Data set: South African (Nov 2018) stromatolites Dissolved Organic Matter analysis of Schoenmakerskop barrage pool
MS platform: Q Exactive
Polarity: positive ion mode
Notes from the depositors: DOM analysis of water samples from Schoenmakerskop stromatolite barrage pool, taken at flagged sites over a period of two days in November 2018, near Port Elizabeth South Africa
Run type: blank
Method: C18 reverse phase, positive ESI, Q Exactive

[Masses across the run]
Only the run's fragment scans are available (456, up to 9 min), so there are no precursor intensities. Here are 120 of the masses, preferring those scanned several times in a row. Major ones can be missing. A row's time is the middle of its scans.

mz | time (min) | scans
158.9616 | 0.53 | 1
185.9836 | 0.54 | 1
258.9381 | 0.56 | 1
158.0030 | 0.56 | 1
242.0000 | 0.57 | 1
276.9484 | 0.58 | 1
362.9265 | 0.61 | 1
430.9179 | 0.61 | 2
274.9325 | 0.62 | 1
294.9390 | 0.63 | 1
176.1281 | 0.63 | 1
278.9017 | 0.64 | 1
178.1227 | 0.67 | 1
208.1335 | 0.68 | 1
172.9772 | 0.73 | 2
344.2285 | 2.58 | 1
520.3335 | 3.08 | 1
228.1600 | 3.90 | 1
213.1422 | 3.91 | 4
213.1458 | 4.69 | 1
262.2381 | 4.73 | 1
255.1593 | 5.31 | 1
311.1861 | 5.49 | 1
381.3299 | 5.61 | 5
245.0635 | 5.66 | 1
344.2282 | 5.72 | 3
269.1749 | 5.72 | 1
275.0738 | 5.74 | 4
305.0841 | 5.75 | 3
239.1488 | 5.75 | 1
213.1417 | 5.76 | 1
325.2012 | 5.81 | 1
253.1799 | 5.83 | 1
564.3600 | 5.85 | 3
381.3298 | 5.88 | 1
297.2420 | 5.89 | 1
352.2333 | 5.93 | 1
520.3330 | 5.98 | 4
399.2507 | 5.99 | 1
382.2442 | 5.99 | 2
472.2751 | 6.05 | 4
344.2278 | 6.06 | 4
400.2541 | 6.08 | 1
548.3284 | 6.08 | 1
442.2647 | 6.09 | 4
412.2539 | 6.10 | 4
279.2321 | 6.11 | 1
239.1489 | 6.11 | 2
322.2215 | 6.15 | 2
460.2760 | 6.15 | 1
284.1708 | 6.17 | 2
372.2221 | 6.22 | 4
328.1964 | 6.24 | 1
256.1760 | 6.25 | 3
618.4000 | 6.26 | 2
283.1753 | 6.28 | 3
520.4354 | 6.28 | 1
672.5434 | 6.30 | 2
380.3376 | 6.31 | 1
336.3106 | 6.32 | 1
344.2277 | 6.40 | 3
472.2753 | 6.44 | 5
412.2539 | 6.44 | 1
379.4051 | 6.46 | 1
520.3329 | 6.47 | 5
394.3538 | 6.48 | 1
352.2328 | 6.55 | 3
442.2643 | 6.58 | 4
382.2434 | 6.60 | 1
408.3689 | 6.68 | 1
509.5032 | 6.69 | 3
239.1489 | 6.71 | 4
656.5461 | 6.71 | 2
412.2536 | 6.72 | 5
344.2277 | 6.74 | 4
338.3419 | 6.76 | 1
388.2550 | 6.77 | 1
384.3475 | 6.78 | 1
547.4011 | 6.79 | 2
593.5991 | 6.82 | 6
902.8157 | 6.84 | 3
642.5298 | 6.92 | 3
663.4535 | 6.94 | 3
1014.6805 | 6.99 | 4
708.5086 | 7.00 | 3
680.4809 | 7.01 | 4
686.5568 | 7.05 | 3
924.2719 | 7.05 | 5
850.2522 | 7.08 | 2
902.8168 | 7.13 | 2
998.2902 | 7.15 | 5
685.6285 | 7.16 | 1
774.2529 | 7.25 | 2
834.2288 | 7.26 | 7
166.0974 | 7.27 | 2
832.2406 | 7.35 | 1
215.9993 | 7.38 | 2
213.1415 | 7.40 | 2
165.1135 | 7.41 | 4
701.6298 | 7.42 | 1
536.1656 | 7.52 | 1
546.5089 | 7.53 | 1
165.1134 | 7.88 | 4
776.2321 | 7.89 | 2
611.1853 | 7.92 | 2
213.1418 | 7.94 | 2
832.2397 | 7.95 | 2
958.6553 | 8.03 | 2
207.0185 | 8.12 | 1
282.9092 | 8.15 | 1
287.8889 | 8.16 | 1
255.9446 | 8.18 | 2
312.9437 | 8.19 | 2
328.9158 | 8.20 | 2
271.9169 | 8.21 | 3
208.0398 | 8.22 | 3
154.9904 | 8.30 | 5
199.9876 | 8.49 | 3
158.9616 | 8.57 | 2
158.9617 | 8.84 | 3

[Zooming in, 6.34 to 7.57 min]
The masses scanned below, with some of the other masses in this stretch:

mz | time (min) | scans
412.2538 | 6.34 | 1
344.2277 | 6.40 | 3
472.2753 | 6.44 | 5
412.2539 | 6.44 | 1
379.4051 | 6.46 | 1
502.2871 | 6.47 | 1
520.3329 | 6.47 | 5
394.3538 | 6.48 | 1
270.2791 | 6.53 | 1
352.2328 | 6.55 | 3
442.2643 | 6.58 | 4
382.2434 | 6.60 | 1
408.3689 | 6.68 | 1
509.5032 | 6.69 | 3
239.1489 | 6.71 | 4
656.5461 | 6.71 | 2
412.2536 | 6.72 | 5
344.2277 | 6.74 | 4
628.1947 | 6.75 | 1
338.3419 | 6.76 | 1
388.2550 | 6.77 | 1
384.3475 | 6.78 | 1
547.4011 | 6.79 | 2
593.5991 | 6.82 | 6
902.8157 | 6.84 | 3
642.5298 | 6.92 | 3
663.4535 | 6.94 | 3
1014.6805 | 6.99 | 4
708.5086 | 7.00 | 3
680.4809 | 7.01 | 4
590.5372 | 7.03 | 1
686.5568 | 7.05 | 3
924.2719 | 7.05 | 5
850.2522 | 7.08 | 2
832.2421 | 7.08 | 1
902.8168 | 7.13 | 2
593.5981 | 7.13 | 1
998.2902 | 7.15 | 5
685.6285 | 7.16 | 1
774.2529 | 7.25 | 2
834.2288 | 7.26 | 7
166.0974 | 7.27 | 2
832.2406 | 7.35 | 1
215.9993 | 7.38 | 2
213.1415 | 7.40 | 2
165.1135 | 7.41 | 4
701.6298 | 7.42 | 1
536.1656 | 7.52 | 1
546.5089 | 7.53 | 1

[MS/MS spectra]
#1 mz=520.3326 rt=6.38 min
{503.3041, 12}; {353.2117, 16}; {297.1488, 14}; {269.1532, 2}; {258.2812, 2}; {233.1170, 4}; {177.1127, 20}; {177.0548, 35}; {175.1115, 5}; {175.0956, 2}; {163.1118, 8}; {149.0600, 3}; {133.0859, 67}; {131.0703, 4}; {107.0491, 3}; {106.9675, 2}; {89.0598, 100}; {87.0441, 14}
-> Likely undecaethylene glycol, OCCOCCOCCOCCOCCOCCOCCOCCOCCOCCOCCO (C22H46O12, [M+NH4]+). Likely class: Organooxygen compounds.
Candidates for C22H46O12 [M+NH4]+, with the chance of each:
undecaethylene glycol, OCCOCCOCCOCCOCCOCCOCCOCCOCCOCCOCCO 72%
not listed 28%
Assigned peaks:
m/z 87.0441 C4H7O2+
m/z 89.0598 C4H9O2+
m/z 131.0703 C6H11O3+
m/z 133.0859 C6H13O3+
m/z 163.1118 C11H15O+
m/z 175.1115 C12H15O+
m/z 177.0548 C10H9O3+
m/z 177.1127 C8H17O4+

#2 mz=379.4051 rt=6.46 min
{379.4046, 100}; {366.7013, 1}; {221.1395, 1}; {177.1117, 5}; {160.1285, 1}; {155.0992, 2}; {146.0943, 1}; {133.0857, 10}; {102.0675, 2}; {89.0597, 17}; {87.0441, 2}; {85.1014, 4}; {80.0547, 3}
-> By mass alone: 133.0857 C6H13O3+, 89.0597 C4H9O2+, 87.0441 C4H7O2+, 85.1014 C6H13+. No formula scored well. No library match.

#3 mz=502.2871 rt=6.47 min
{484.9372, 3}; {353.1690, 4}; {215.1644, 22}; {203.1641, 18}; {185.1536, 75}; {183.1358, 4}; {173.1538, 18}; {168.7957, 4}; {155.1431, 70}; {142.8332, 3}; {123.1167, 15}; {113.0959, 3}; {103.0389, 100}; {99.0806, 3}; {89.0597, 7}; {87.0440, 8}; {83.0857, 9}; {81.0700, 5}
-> Ion C21H44NO12+, likely [M+NH4]+ of C21H40O12; structure open.
Assigned peaks:
m/z 81.0700 C6H9+
m/z 83.0857 C6H11+
m/z 87.0440 C4H7O2+
m/z 89.0597 C4H9O2+
m/z 103.0389 C4H7O3+
m/z 123.1167 C9H15+
m/z 155.1431 C10H19O+
m/z 173.1538 C10H21O2+
m/z 185.1536 C11H21O2+
m/z 203.1641 C11H23O3+
m/z 215.1644 C12H23O3+

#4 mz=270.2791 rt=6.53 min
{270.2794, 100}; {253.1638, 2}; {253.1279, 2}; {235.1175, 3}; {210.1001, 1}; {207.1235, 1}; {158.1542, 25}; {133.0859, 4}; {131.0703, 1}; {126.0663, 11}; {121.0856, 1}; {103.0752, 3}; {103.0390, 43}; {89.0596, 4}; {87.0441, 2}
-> Ion formula probably C17H36NO+. This spectrum alone may not be enough to confirm it.

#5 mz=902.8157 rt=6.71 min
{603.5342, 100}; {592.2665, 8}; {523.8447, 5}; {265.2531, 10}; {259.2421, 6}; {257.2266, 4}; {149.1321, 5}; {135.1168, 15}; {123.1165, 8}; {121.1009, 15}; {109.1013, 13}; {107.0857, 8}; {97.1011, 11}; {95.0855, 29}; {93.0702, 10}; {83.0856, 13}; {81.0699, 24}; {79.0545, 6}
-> triacylglycerol; TG 54:3; C57H104O6; [M+NH4]+.
Assigned peaks:
m/z 79.0545 C6H7+
m/z 81.0699 C6H9+
m/z 83.0856 C6H11+
m/z 93.0702 C7H9+
m/z 95.0855 C7H11+
m/z 97.1011 C7H13+
m/z 107.0857 C8H11+
m/z 109.1013 C8H13+
m/z 121.1009 C9H13+
m/z 123.1165 C9H15+
m/z 135.1168 C10H15+
m/z 149.1321 C11H17+
m/z 257.2266 C19H29+
m/z 259.2421 C19H31+
m/z 265.2531 C18H33O+
m/z 603.5342 C39H71O4+

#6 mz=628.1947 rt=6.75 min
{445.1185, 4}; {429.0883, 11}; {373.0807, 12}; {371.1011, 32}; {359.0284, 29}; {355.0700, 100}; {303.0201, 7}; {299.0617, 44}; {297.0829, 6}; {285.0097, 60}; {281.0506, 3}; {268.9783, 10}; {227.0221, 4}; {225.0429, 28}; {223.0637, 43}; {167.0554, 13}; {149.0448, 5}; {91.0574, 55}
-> Likely siloxane background ion.

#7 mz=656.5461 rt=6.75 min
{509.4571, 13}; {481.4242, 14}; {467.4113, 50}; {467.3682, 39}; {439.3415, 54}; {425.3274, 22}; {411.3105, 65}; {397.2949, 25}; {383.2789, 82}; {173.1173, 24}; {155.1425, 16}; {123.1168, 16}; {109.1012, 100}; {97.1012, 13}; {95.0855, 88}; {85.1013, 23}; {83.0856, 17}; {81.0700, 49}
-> Ion formula probably C38H74NO7+.
Assigned peaks:
m/z 81.0700 C6H9+
m/z 83.0856 C6H11+
m/z 85.1013 C6H13+
m/z 95.0855 C7H11+
m/z 97.1012 C7H13+
m/z 109.1012 C8H13+
m/z 123.1168 C9H15+
m/z 155.1425 C10H19O+
m/z 173.1173 C9H17O3+
m/z 383.2789 C22H39O5+
m/z 397.2949 C23H41O5+
m/z 411.3105 C24H43O5+
m/z 425.3274 C25H45O5+
m/z 439.3415 C26H47O5+
m/z 481.4242 C30H57O4+
m/z 509.4571 C32H61O4+

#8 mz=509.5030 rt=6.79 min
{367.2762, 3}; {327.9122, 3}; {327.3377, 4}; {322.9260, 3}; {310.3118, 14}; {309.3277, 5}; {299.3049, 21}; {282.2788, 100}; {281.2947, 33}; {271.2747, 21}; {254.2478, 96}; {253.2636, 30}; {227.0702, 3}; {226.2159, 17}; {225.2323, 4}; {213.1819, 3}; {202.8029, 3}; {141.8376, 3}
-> Ion C32H65N2O2+, likely [M+H]+ of C32H64N2O2; structure open. Likely class: Fatty Acyls.
Candidates for C32H64N2O2 [M+H]+, with the chance of each:
N-[2-(tetradecanoylamino)ethyl]hexadecanamide, CCCCCCCCCCCCCCCC(=O)NCCNC(=O)CCCCCCCCCCCCC 50%
not listed 50%
Assigned peaks:
m/z 225.2323 C14H29N2+
m/z 226.2159 C14H28NO+
m/z 253.2636 C16H33N2+
m/z 254.2478 C16H32NO+
m/z 271.2747 C16H35N2O+
m/z 281.2947 C18H37N2+
m/z 282.2788 C18H36NO+
m/z 299.3049 C18H39N2O+
m/z 327.3377 C20H43N2O+

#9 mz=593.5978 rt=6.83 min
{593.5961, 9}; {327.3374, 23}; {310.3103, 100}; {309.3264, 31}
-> [M+H]+ of C38H76N2O2; probably CCCCCCCCCCCCCCCCCC(=O)NCCNC(=O)CCCCCCCCCCCCCCCCC or a near isomer. Likely class: Fatty Acyls.
Assigned peaks:
m/z 309.3264 C20H41N2+
m/z 310.3103 C20H40NO+
m/z 327.3374 C20H43N2O+
m/z 593.5961 C38H77N2O2+ (precursor)

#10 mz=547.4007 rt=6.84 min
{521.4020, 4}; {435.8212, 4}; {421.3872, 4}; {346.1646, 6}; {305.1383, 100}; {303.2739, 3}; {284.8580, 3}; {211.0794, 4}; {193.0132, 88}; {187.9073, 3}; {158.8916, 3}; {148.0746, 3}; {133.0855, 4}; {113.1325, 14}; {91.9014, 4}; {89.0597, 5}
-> Ion C33H55O6+, likely [M+H]+ of C33H54O6; structure open. Likely class: Benzene and substituted derivatives.
Assigned peaks:
m/z 113.1325 C8H17+
m/z 193.0132 C9H5O5+
m/z 305.1383 C17H21O5+

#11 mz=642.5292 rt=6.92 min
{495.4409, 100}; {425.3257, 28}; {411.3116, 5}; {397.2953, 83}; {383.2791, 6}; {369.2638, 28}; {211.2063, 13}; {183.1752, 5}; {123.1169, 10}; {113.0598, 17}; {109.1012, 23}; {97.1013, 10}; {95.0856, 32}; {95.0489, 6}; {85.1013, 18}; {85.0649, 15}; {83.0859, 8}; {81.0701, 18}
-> Ion formula probably C37H72NO7+.
Assigned peaks:
m/z 81.0701 C6H9+
m/z 83.0859 C6H11+
m/z 85.0649 C5H9O+
m/z 85.1013 C6H13+
m/z 95.0489 C6H7O+
m/z 95.0856 C7H11+
m/z 97.1013 C7H13+
m/z 109.1012 C8H13+
m/z 113.0598 C6H9O2+
m/z 123.1169 C9H15+
m/z 183.1752 C12H23O+
m/z 211.2063 C14H27O+
m/z 369.2638 C21H37O5+
m/z 383.2791 C22H39O5+
m/z 397.2953 C23H41O5+
m/z 411.3116 C24H43O5+
m/z 425.3257 C25H45O5+
m/z 495.4409 C31H59O4+

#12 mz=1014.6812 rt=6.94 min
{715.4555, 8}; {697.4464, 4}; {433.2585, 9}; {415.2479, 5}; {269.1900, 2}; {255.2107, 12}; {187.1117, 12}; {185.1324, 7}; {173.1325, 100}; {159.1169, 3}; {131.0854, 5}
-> By mass alone: 173.1325 C13H17+, 131.0854 C10H11+. No formula scored well. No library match.

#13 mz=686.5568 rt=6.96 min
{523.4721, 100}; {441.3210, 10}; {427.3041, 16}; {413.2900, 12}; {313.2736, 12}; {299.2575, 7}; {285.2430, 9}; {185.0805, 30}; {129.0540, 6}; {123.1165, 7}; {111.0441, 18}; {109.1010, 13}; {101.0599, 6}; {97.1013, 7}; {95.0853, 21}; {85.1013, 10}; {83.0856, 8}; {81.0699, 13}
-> Ion formula probably C39H76NO8+.
Assigned peaks:
m/z 81.0699 C6H9+
m/z 83.0856 C6H11+
m/z 85.1013 C6H13+
m/z 95.0853 C7H11+
m/z 97.1013 C7H13+
m/z 101.0599 C5H9O2+
m/z 109.1010 C8H13+
m/z 111.0441 C6H7O2+
m/z 123.1165 C9H15+
m/z 129.0540 C6H9O3+
m/z 185.0805 C9H13O4+
m/z 285.2430 C17H33O3+
m/z 299.2575 C18H35O3+
m/z 313.2736 C19H37O3+
m/z 413.2900 C23H41O6+
m/z 427.3041 C24H43O6+
m/z 441.3210 C25H45O6+
m/z 523.4721 C33H63O4+

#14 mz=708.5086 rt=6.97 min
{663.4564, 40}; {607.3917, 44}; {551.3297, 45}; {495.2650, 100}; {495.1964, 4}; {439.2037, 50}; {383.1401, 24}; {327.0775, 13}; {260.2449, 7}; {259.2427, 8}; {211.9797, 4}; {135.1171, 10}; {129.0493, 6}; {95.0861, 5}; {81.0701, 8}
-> By mass alone: 135.1171 C10H15+, 81.0701 C6H9+. No formula scored well. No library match.

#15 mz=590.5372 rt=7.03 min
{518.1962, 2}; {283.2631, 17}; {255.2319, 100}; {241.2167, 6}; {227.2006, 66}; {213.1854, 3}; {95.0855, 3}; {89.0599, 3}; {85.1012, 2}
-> Ion C34H72NO6+, likely [M+NH4]+ of C34H68O6; structure open. Likely class: Fatty Acyls.
Candidates for C34H68O6 [M+NH4]+, with the chance of each:
CCCCCCCCCCCCCC(=O)OCCOCCOCCOCCOCCCCCCCCCCCC (in silico) 9%
dodecyl 4-[2-[2-(2-dodecoxyethoxy)ethoxy]ethoxy]butanoate, CCCCCCCCCCCCOCCOCCOCCOCCCC(=O)OCCCCCCCCCCCC 3%
not listed 88%
Assigned peaks:
m/z 227.2006 C14H27O2+
m/z 241.2167 C15H29O2+
m/z 255.2319 C16H31O2+
m/z 283.2631 C18H35O2+

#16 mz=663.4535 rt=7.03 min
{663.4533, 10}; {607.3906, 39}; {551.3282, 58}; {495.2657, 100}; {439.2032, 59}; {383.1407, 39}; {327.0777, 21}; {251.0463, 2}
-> [M+H]+ of Tris(2,4-di-tert-butylphenyl)phosphate (C42H63O4P); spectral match. CC(C)(C)c1ccc(OP(=O)(Oc2ccc(C(C)(C)C)cc2C(C)(C)C)Oc2ccc(C(C)(C)C)cc2C(C)(C)C)c(C(C)(C)C)c1. Belongs to Organic acids and derivatives / Organic phosphoric acids and derivatives.
Assigned peaks:
m/z 383.1407 C22H24O4P+
m/z 439.2032 C26H32O4P+
m/z 495.2657 C30H40O4P+
m/z 551.3282 C34H48O4P+
m/z 607.3906 C38H56O4P+ loss of C4H8
m/z 663.4533 C42H64O4P+ (precursor)

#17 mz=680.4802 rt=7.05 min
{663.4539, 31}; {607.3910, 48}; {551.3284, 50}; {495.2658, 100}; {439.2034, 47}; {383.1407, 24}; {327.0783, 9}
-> Appears at about the same time as scan 16, and the two masses fit one molecule, C42H63O4P, as [M+H]+ there and [M+NH4]+ here. Likely Tris(2,4-di-tert-butylphenyl)phosphate, CC(C)(C)c1ccc(OP(=O)(Oc2ccc(C(C)(C)C)cc2C(C)(C)C)Oc2ccc(C(C)(C)C)cc2C(C)(C)C)c(C(C)(C)C)c1 (C42H63O4P, [M+NH4]+). Likely class: Organic phosphoric acids and derivatives.
Candidates for C42H63O4P [M+NH4]+, with the chance of each:
Tris(2,4-di-tert-butylphenyl)phosphate, CC(C)(C)c1ccc(OP(=O)(Oc2ccc(C(C)(C)C)cc2C(C)(C)C)Oc2ccc(C(C)(C)C)cc2C(C)(C)C)c(C(C)(C)C)c1 84%
not listed 16%
Assigned peaks:
m/z 327.0783 C18H16O4P+
m/z 383.1407 C22H24O4P+
m/z 439.2034 C26H32O4P+
m/z 495.2658 C30H40O4P+
m/z 551.3284 C34H48O4P+
m/z 607.3910 C38H56O4P+ loss of C4H11N
m/z 663.4539 C42H64O4P+ loss of NH3

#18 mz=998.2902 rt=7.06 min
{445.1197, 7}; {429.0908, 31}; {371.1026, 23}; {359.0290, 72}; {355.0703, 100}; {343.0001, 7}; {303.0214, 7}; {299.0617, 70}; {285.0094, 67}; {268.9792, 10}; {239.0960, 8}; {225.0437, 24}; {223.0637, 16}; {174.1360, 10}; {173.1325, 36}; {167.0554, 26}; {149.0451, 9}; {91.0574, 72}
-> Likely siloxane background ion.

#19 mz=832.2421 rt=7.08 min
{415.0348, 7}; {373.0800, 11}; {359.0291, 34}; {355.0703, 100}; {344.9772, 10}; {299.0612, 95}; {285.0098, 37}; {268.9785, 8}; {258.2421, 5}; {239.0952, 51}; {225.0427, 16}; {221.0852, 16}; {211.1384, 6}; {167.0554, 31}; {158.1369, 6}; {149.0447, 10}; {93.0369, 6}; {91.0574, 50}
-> Likely siloxane background ion.

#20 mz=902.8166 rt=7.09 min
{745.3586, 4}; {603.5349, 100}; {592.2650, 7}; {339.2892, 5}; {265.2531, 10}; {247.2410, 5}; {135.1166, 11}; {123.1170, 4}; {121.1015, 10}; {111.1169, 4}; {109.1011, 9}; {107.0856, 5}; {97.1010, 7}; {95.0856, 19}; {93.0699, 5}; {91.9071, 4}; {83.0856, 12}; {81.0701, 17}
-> Level 3: TG 54:3 | C57H104O6 | [M+NH4]+.
Assigned peaks:
m/z 81.0701 C6H9+
m/z 83.0856 C6H11+
m/z 93.0699 C7H9+
m/z 95.0856 C7H11+
m/z 97.1010 C7H13+
m/z 107.0856 C8H11+
m/z 109.1011 C8H13+
m/z 111.1169 C8H15+
m/z 121.1015 C9H13+
m/z 135.1166 C10H15+
m/z 265.2531 C18H33O+
m/z 339.2892 C21H39O3+
m/z 603.5349 C39H71O4+

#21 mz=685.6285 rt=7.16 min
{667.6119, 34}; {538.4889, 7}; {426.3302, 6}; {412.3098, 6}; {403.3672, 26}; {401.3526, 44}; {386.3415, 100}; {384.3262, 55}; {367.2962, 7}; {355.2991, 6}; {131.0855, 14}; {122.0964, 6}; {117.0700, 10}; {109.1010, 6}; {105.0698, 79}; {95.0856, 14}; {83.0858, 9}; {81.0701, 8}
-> By mass alone: 131.0855 C10H11+, 122.0964 C8H12N+, 117.0700 C9H9+, 109.1010 C8H13+, 105.0698 C8H9+, 95.0856 C7H11+, 83.0858 C6H11+, 81.0701 C6H9+. No formula scored well. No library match.

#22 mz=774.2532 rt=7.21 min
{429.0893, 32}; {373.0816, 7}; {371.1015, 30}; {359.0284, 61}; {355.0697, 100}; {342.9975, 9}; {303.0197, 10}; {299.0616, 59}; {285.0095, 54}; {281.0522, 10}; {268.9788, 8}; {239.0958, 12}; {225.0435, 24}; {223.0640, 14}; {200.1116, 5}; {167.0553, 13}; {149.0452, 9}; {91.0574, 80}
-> Likely siloxane background ion.

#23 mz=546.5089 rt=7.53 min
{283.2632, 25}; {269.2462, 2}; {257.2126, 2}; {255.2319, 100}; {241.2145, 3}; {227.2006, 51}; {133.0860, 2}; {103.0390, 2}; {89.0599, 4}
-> Ion C32H68NO5+, likely [M+NH4]+ of C32H64O5; structure open. Likely class: Fatty Acyls.
Candidates for C32H64O5 [M+NH4]+, with the chance of each:
2-[2-(2-tetradecoxyethoxy)ethoxy]ethyl dodecanoate, CCCCCCCCCCCCCCOCCOCCOCCOC(=O)CCCCCCCCCCC 11%
CCCCCCCCCCCCCC(=O)OCCOCCOCCOCCCCCCCCCCCC (in silico) 8%
CCCCCCCCCCCCCCCCCCCCCCCCCC(=O)OCCOCCOCCO (in silico) 4%
not listed 77%
Assigned peaks:
m/z 227.2006 C14H27O2+
m/z 255.2319 C16H31O2+
m/z 283.2632 C18H35O2+

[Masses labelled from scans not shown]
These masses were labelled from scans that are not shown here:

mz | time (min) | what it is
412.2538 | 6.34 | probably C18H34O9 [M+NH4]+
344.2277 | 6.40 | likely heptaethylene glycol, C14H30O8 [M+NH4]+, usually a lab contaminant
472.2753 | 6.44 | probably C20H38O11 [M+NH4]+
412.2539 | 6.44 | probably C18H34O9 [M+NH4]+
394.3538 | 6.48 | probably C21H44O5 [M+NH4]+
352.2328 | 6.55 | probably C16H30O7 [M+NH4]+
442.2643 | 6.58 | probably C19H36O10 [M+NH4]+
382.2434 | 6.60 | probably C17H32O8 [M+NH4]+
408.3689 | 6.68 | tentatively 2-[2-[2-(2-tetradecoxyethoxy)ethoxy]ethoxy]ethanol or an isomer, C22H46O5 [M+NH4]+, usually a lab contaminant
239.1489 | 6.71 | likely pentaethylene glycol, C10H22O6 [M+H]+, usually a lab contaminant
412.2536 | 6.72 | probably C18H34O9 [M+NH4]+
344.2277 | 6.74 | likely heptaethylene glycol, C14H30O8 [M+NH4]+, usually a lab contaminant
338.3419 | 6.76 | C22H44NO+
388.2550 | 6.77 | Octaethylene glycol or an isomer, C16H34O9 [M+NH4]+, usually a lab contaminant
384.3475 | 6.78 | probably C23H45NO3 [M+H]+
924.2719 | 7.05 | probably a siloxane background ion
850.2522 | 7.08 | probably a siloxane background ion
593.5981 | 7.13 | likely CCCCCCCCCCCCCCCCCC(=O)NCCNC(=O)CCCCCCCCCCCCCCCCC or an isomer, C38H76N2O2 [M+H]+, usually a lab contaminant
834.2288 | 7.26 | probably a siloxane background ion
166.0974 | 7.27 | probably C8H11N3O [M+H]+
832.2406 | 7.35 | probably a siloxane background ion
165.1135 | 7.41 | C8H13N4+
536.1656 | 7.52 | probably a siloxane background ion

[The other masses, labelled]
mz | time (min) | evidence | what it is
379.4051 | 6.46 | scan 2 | unlabelled
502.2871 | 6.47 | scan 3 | probably C21H40O12 [M+NH4]+
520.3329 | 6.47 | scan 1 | likely undecaethylene glycol, C22H46O12 [M+NH4]+, usually a lab contaminant
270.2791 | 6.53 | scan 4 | tentatively C17H36NO+
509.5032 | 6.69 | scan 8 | probably C32H64N2O2 [M+H]+
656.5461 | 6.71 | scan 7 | tentatively C38H74NO7+
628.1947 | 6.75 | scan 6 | probably a siloxane background ion
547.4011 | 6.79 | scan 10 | probably C33H54O6 [M+H]+
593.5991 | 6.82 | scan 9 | likely CCCCCCCCCCCCCCCCCC(=O)NCCNC(=O)CCCCCCCCCCCCCCCCC or an isomer, C38H76N2O2 [M+H]+, usually a lab contaminant
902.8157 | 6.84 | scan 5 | TG 54:3, C57H104O6 [M+NH4]+
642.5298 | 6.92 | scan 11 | tentatively C37H72NO7+
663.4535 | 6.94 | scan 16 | putatively Tris(2,4-di-tert-butylphenyl)phosphate, C42H63O4P [M+H]+, usually a lab contaminant
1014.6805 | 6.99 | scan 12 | unlabelled
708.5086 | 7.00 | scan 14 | unlabelled
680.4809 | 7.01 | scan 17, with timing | probably [M+NH4]+ of the molecule that gives 663.4535 (putatively Tris(2,4-di-tert-butylphenyl)phosphate), usually a lab contaminant
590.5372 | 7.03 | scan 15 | probably C34H68O6 [M+NH4]+
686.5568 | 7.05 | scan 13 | tentatively C39H76NO8+
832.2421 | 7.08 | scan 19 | probably a siloxane background ion
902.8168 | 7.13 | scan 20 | TG 54:3, C57H104O6 [M+NH4]+
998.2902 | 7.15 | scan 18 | probably a siloxane background ion
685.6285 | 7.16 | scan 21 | unlabelled
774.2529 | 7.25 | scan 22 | probably a siloxane background ion
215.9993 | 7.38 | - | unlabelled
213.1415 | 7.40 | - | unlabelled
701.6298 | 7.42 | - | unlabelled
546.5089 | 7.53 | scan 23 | probably C32H64O5 [M+NH4]+

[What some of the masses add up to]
- At 6.94 min, 2 masses probably come from one molecule, putatively Tris(2,4-di-tert-butylphenyl)phosphate (C42H63O4P), usually a lab contaminant: 663.4535 [M+H]+ and 680.4809 [M+NH4]+.